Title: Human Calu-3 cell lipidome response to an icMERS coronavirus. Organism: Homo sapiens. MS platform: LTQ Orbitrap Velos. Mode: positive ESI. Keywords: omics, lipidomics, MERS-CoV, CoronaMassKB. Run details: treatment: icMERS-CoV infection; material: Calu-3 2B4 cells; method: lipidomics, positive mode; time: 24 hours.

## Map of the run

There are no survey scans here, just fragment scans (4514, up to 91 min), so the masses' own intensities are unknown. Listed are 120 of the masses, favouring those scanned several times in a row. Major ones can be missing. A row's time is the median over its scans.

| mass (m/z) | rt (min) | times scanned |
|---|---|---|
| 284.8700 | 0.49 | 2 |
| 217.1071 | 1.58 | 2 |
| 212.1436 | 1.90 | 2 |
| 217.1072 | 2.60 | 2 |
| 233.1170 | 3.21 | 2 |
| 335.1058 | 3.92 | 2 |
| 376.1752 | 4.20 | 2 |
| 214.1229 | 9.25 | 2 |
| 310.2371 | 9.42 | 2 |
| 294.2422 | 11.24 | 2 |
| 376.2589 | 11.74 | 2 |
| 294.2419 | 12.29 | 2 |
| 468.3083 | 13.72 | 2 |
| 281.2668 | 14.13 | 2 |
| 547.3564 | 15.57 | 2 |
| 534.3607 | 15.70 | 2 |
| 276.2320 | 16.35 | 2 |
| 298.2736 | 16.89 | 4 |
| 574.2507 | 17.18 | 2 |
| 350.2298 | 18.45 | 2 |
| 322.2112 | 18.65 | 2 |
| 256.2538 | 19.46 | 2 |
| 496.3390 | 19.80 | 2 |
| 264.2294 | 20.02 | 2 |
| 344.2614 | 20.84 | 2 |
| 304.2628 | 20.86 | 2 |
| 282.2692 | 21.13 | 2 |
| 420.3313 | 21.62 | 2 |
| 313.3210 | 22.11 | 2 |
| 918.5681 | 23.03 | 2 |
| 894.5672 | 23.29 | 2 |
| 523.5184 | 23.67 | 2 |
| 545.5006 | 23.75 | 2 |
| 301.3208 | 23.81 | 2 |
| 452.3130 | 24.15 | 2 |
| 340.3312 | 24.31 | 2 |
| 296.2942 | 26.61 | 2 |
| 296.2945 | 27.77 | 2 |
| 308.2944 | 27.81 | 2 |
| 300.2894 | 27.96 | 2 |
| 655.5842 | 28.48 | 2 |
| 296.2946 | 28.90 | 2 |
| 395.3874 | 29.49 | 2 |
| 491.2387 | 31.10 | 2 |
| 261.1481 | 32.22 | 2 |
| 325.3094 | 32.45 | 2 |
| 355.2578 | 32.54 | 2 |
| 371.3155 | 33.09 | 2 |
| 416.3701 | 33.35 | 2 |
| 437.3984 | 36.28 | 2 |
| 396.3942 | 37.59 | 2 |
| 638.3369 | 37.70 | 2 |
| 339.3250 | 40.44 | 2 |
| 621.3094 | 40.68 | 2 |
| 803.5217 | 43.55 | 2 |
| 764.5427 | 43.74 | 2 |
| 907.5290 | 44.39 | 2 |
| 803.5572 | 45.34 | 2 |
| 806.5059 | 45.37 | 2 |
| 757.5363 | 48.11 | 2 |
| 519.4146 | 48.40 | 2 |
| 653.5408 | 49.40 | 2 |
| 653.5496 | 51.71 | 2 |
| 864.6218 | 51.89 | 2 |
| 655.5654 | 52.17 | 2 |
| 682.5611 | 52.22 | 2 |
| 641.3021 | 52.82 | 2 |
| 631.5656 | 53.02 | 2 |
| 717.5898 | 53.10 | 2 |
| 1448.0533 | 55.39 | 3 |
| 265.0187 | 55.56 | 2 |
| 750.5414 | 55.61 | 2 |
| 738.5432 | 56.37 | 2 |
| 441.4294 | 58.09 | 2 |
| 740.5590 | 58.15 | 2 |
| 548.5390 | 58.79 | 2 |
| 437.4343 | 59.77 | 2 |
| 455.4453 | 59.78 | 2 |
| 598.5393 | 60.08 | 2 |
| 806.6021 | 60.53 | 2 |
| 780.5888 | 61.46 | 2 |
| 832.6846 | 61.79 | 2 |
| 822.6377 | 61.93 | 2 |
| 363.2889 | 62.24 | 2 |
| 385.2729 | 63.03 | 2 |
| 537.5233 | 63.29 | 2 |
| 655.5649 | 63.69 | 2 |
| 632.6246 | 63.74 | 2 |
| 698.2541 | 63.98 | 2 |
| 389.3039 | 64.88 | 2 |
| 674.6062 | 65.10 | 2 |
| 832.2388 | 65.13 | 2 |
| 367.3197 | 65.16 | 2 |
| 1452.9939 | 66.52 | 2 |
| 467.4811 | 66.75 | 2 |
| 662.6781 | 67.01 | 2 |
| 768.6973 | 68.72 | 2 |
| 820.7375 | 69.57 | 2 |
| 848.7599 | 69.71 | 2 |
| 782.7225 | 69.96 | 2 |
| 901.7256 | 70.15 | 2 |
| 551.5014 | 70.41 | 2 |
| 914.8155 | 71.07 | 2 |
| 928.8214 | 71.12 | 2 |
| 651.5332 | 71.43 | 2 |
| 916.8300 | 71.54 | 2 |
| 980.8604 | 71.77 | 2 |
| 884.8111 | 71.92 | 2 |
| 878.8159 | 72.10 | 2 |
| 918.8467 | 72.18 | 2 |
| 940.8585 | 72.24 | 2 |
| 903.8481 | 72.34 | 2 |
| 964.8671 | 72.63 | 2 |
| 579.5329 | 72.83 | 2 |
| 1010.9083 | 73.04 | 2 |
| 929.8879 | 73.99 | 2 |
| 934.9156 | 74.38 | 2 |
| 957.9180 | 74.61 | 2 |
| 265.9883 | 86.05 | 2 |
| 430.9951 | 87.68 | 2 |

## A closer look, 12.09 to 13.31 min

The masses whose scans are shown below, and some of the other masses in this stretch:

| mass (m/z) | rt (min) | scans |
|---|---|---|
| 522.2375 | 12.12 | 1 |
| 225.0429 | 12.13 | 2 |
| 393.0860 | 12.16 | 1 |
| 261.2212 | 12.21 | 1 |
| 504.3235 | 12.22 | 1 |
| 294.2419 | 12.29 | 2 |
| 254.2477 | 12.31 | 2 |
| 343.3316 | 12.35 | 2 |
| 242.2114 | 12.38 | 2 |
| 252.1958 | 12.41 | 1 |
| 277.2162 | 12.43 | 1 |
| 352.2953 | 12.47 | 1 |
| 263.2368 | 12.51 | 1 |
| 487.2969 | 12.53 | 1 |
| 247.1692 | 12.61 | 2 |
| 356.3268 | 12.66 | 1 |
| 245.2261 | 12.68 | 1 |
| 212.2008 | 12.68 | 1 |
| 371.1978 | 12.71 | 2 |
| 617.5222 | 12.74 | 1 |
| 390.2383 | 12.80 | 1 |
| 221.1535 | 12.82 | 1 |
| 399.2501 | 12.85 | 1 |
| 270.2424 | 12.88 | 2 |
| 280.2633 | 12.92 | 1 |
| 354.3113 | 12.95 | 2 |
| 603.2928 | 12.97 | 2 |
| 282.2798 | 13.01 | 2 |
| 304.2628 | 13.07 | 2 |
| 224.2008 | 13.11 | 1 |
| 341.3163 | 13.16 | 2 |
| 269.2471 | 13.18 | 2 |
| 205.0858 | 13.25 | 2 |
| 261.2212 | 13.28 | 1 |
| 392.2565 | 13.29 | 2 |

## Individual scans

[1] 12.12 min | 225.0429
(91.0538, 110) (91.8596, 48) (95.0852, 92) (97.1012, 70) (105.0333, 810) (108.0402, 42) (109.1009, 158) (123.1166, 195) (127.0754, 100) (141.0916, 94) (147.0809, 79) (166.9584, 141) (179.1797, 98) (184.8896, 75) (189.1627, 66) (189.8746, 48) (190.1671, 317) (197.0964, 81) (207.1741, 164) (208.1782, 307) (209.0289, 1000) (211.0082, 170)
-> Small ions: 127.0754 C7H11O2+, 91.0538 C7H7+.

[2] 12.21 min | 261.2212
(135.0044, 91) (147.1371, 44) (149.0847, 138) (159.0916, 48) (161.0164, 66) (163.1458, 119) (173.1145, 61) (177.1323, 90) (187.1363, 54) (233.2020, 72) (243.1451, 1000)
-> Composition C18H29O+; not identified further. This scan alone may not settle the call. Much of the strong signal is not assigned to this ion.

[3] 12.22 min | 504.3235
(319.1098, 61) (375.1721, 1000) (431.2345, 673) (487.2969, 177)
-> Best ion formula, uncertain: C29H47NO4P+.
Assigned peaks:
319.1098: C17H20O4P+
375.1721: C21H28O4P+
431.2345: C25H36O4P+ (loss of C4H11N)
487.2969: C29H44O4P+ (loss of NH3)
Chance of each structure for C29H43O4P [M+NH4]+:
CC(C)(C)c1cc2c(c(C(C)(C)C)c1)OP(=O)(O)Oc1c(cc(C(C)(C)C)cc1C(C)(C)C)C2 47%
other 53%

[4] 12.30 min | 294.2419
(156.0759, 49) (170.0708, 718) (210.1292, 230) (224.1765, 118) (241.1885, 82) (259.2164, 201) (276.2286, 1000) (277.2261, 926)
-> Best ion formula, uncertain: C18H32NO2+. Much of the strong signal is not assigned to this ion.

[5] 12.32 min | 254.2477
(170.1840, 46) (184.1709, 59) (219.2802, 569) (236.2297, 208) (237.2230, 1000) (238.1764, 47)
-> Composition C16H32NO+; not identified further. This scan alone may not settle the call.

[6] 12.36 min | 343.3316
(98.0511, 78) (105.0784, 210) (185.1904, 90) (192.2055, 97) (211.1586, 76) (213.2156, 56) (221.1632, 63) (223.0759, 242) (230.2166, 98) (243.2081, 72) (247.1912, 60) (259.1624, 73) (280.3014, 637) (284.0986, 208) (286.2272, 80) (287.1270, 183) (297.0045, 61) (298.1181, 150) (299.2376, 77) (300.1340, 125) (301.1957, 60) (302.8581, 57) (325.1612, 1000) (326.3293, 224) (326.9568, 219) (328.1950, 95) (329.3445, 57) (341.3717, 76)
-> Best ion formula, uncertain: C20H43N2O2+. This scan alone may not settle the call.

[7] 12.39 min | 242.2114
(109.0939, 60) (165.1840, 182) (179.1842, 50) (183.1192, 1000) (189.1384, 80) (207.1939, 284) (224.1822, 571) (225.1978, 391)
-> Composition C14H28NO2+; not identified further. This scan alone may not settle the call. Much of the strong signal is not assigned to this ion.

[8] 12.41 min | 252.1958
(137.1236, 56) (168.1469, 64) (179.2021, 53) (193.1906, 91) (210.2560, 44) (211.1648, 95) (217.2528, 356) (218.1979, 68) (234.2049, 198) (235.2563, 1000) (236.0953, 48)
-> Best ion formula, uncertain: C15H26NO2+. Much of the strong signal is not assigned to this ion.

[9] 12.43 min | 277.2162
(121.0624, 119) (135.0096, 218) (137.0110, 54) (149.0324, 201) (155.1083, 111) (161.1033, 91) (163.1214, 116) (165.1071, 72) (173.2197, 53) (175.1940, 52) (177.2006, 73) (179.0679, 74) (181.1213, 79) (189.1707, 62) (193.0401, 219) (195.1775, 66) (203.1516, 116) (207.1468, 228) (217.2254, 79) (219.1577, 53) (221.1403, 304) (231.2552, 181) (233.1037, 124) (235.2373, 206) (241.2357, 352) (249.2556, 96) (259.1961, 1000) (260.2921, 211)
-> Composition C18H29O2+; not identified further. This scan alone may not settle the call. Much of the strong signal is not assigned to this ion.

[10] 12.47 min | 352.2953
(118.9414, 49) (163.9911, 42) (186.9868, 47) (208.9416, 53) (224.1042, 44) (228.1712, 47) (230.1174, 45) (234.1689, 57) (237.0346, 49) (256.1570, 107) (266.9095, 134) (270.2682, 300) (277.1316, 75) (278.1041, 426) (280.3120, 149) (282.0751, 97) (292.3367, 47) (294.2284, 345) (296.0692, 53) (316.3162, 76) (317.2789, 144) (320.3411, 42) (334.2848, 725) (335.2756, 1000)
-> Best ion formula, uncertain: C20H38N3O2+.

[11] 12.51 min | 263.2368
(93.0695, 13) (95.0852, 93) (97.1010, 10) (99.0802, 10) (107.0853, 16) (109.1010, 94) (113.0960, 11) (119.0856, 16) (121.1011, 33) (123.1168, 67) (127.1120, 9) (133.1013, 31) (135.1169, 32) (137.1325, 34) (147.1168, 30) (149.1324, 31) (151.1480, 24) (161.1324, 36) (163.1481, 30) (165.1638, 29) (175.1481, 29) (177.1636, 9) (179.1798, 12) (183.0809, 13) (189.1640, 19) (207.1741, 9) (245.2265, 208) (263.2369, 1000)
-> Probably FA 18:2, C18H32O2, as [M+H-H2O]+.
Assigned peaks:
93.0695: C7H9+
95.0852: C7H11+
97.1010: C7H13+
99.0802: C6H11O+
107.0853: C8H11+
109.1010: C8H13+
113.0960: C7H13O+
119.0856: C9H11+
121.1011: C9H13+
123.1168: C9H15+
127.1120: C8H15O+
133.1013: C10H13+
135.1169: C10H15+
137.1325: C10H17+
147.1168: C11H15+
149.1324: C11H17+
151.1480: C11H19+
161.1324: C12H17+
163.1481: C12H19+
165.1638: C12H21+ (loss of C6H10O)
175.1481: C13H19+ (loss of C5H12O)
177.1636: C13H21+ (loss of C5H10O)
179.1798: C13H23+ (loss of C5H8O)
189.1640: C14H21+ (loss of C4H10O)
207.1741: C14H23O+ (loss of C4H8)
245.2265: C18H29+ (loss of H2O)
263.2369: C18H31O+ (precursor)

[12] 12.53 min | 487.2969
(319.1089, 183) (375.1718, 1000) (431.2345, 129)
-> Tentatively CC(C)(C)c1cc2c(c(C(C)(C)C)c1)OP(=O)(O)Oc1c(cc(C(C)(C)C)cc1C(C)(C)C)C2 (C29H43O4P, [M+H]+). Likely class: Organic phosphoric acids and derivatives.
Assigned peaks:
319.1089: C17H20O4P+
375.1718: C21H28O4P+
431.2345: C25H36O4P+ (loss of C4H8)
Chance of each structure for C29H43O4P [M+H]+:
CC(C)(C)c1cc2c(c(C(C)(C)C)c1)OP(=O)(O)Oc1c(cc(C(C)(C)C)cc1C(C)(C)C)C2 53%
CC(C)(C)c1ccc2c(C(C)(C)C)c1Cc1c(C(C)(C)C)ccc(c1C(C)(C)C)OP(=O)(O)O2 4%
COP1(=O)Oc2c(cc(C(C)(C)C)cc2C(C)(C)C)-c2cc(C(C)(C)C)cc(C(C)(C)C)c2O1 4%
CC(C)(C)c1cc2c(c(C(C)(C)C)c1)Cc1c(cc(C(C)(C)C)cc1C(C)(C)C)OP(=O)(O)O2 4%
other 35%

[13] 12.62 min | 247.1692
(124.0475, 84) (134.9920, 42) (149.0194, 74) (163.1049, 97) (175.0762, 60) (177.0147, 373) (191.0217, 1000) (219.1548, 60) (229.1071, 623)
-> Composition C16H23O2+; not identified further. This scan alone may not settle the call. Much of the strong signal is not assigned to this ion.

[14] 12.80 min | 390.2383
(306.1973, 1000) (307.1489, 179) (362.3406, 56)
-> Tentative formulas, best first: C21H32N3O4+, score 0.15.

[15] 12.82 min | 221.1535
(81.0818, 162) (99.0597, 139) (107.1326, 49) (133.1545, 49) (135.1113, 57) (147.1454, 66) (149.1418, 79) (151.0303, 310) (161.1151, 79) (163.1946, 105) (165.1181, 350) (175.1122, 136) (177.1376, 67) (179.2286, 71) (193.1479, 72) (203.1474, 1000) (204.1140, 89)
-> Best ion formula, uncertain: C14H21O2+.

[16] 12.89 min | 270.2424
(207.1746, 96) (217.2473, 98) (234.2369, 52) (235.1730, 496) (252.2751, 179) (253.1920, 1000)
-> Composition C16H32NO2+; not identified further. This scan alone may not settle the call. Much of the strong signal is not assigned to this ion.

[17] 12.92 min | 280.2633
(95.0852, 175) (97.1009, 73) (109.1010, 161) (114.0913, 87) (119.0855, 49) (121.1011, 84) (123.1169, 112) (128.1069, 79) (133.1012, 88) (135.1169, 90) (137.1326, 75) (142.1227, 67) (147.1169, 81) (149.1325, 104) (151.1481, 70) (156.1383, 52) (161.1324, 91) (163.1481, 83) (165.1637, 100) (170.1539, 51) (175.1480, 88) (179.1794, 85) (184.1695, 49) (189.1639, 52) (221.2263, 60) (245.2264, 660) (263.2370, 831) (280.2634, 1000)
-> Likely formula C18H33NO ([M+H]+, ion C18H34NO+). Likely class: Fatty Acyls.
Assigned peaks:
95.0852: C7H11+
97.1009: C7H13+
109.1010: C8H13+
114.0913: C6H12NO+
119.0855: C9H11+
121.1011: C9H13+
123.1169: C9H15+
128.1069: C7H14NO+
133.1012: C10H13+
135.1169: C10H15+
137.1326: C10H17+
142.1227: C8H16NO+
147.1169: C11H15+
149.1325: C11H17+
151.1481: C11H19+
156.1383: C9H18NO+
163.1481: C12H19+
165.1637: C12H21+
170.1539: C10H20NO+
179.1794: C13H23+
184.1695: C11H22NO+ (loss of C7H12)
221.2263: C16H29+ (loss of C2H5NO)
245.2264: C18H29+ (loss of H2O + NH3)
263.2370: C18H31O+ (loss of NH3)
280.2634: C18H34NO+ (precursor)

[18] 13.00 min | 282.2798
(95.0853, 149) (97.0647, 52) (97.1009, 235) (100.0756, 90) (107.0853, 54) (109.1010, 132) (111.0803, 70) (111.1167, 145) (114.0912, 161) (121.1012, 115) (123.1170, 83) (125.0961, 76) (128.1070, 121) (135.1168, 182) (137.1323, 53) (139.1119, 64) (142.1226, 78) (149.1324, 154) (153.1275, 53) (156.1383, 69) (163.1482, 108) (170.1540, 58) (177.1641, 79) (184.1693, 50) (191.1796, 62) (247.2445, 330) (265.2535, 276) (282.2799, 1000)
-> Composition C18H36NO+; not identified further. Likely class: Fatty Acyls.
Assigned peaks:
95.0853: C7H11+
97.0647: C6H9O+
97.1009: C7H13+
100.0756: C5H10NO+
107.0853: C8H11+
109.1010: C8H13+
111.0803: C7H11O+
111.1167: C8H15+
114.0912: C6H12NO+
121.1012: C9H13+
123.1170: C9H15+
125.0961: C8H13O+
128.1070: C7H14NO+
135.1168: C10H15+
137.1323: C10H17+
139.1119: C9H15O+
142.1226: C8H16NO+
149.1324: C11H17+
153.1275: C10H17O+
156.1383: C9H18NO+
170.1540: C10H20NO+
184.1693: C11H22NO+ (loss of C7H14)
265.2535: C18H33O+ (loss of NH3)
282.2799: C18H36NO+ (precursor)

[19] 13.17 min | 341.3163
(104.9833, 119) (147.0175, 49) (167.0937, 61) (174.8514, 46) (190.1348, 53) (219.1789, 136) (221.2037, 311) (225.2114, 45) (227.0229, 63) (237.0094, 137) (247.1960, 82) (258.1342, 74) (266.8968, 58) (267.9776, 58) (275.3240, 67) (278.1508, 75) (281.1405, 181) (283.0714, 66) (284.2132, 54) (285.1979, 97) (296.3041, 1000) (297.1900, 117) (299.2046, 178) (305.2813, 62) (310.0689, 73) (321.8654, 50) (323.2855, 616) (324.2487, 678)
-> Best ion formula, uncertain: C20H41N2O2+. This scan alone may not settle the call.

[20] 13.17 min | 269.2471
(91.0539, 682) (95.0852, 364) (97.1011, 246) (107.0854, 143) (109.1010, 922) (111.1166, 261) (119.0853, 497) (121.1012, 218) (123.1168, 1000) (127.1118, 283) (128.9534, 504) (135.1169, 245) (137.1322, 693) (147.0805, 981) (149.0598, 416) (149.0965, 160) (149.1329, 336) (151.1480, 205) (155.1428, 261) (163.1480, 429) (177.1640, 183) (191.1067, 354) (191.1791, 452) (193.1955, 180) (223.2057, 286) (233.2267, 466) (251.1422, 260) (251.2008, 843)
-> Likely formula C17H32O2 ([M+H]+, ion C17H33O2+).
Assigned peaks:
91.0539: C7H7+
95.0852: C7H11+
97.1011: C7H13+
107.0854: C8H11+
109.1010: C8H13+
111.1166: C8H15+
119.0853: C9H11+
121.1012: C9H13+
123.1168: C9H15+
127.1118: C8H15O+
135.1169: C10H15+
137.1322: C10H17+
151.1480: C11H19+
155.1428: C10H19O+
191.1791: C14H23+
193.1955: C14H25+ (loss of C3H8O2)
223.2057: C15H27O+ (loss of C2H6O)
233.2267: C17H29+ (loss of 2 H2O)

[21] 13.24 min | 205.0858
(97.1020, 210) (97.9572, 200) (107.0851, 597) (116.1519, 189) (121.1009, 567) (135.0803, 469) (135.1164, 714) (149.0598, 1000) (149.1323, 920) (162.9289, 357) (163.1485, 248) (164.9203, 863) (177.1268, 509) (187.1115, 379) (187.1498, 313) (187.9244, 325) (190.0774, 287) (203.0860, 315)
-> Composition C12H13O3+; not identified further. This scan alone may not settle the call.

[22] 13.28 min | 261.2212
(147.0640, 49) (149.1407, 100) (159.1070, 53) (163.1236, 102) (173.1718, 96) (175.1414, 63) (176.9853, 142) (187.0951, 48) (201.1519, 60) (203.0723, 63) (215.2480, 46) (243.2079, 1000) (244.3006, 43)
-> Best ion formula, uncertain: C18H29O+. This scan alone may not settle the call.

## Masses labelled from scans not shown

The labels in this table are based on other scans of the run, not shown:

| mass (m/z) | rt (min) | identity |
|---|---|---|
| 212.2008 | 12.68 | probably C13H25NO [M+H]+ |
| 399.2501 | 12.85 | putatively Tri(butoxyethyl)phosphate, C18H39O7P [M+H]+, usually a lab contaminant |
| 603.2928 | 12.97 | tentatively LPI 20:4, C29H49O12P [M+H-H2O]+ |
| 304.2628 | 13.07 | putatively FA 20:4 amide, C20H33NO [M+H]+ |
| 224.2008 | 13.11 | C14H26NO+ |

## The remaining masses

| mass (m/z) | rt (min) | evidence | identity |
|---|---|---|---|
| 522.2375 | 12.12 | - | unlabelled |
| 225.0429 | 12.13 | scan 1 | unlabelled |
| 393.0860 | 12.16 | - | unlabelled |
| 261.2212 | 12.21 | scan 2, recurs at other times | probably C18H29O+ (the spectrum may be mixed) (perhaps background, or a peak's tail) |
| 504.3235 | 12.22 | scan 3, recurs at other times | tentatively C29H47NO4P+ (perhaps background, or a peak's tail) |
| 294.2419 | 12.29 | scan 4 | tentatively C18H32NO2+ (the spectrum may be mixed) |
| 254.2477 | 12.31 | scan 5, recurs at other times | probably C16H32NO+ (perhaps background, or a peak's tail) |
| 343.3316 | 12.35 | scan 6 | tentatively C20H43N2O2+ |
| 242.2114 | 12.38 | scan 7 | probably C14H28NO2+ (the spectrum may be mixed) |
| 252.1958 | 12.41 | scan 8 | tentatively C15H26NO2+ (the spectrum may be mixed) |
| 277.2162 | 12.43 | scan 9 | probably C18H29O2+ (the spectrum may be mixed) |
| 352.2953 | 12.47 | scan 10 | tentatively C20H38N3O2+ |
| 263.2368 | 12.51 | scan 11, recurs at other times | likely FA 18:2, C18H32O2 [M+H-H2O]+ (perhaps background, or a peak's tail) |
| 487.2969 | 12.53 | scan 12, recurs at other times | tentatively CC(C)(C)c1cc2c(c(C(C)(C)C)c1)OP(=O)(O)Oc1c(cc(C(C)(C)C)cc1C(C)(C)C)C2, C29H43O4P [M+H]+, usually a lab contaminant (perhaps background, or a peak's tail) |
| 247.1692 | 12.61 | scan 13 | probably C16H23O2+ (the spectrum may be mixed) |
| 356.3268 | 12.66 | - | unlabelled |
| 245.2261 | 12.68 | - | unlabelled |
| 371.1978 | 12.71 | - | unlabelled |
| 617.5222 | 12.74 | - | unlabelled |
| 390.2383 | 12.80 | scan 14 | unlabelled |
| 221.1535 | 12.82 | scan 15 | tentatively C14H21O2+ |
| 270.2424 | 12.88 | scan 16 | probably C16H32NO2+ (the spectrum may be mixed) |
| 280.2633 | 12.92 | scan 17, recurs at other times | probably C18H33NO [M+H]+ (perhaps background, or a peak's tail) |
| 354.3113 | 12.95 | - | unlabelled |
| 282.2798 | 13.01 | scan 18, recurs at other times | C18H36NO+ (perhaps background, or a peak's tail) |
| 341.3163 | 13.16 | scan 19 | tentatively C20H41N2O2+ |
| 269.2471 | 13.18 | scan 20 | probably C17H32O2 [M+H]+ |
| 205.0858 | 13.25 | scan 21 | probably C12H13O3+ |
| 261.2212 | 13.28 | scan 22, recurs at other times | tentatively C18H29O+ (perhaps background, or a peak's tail) |
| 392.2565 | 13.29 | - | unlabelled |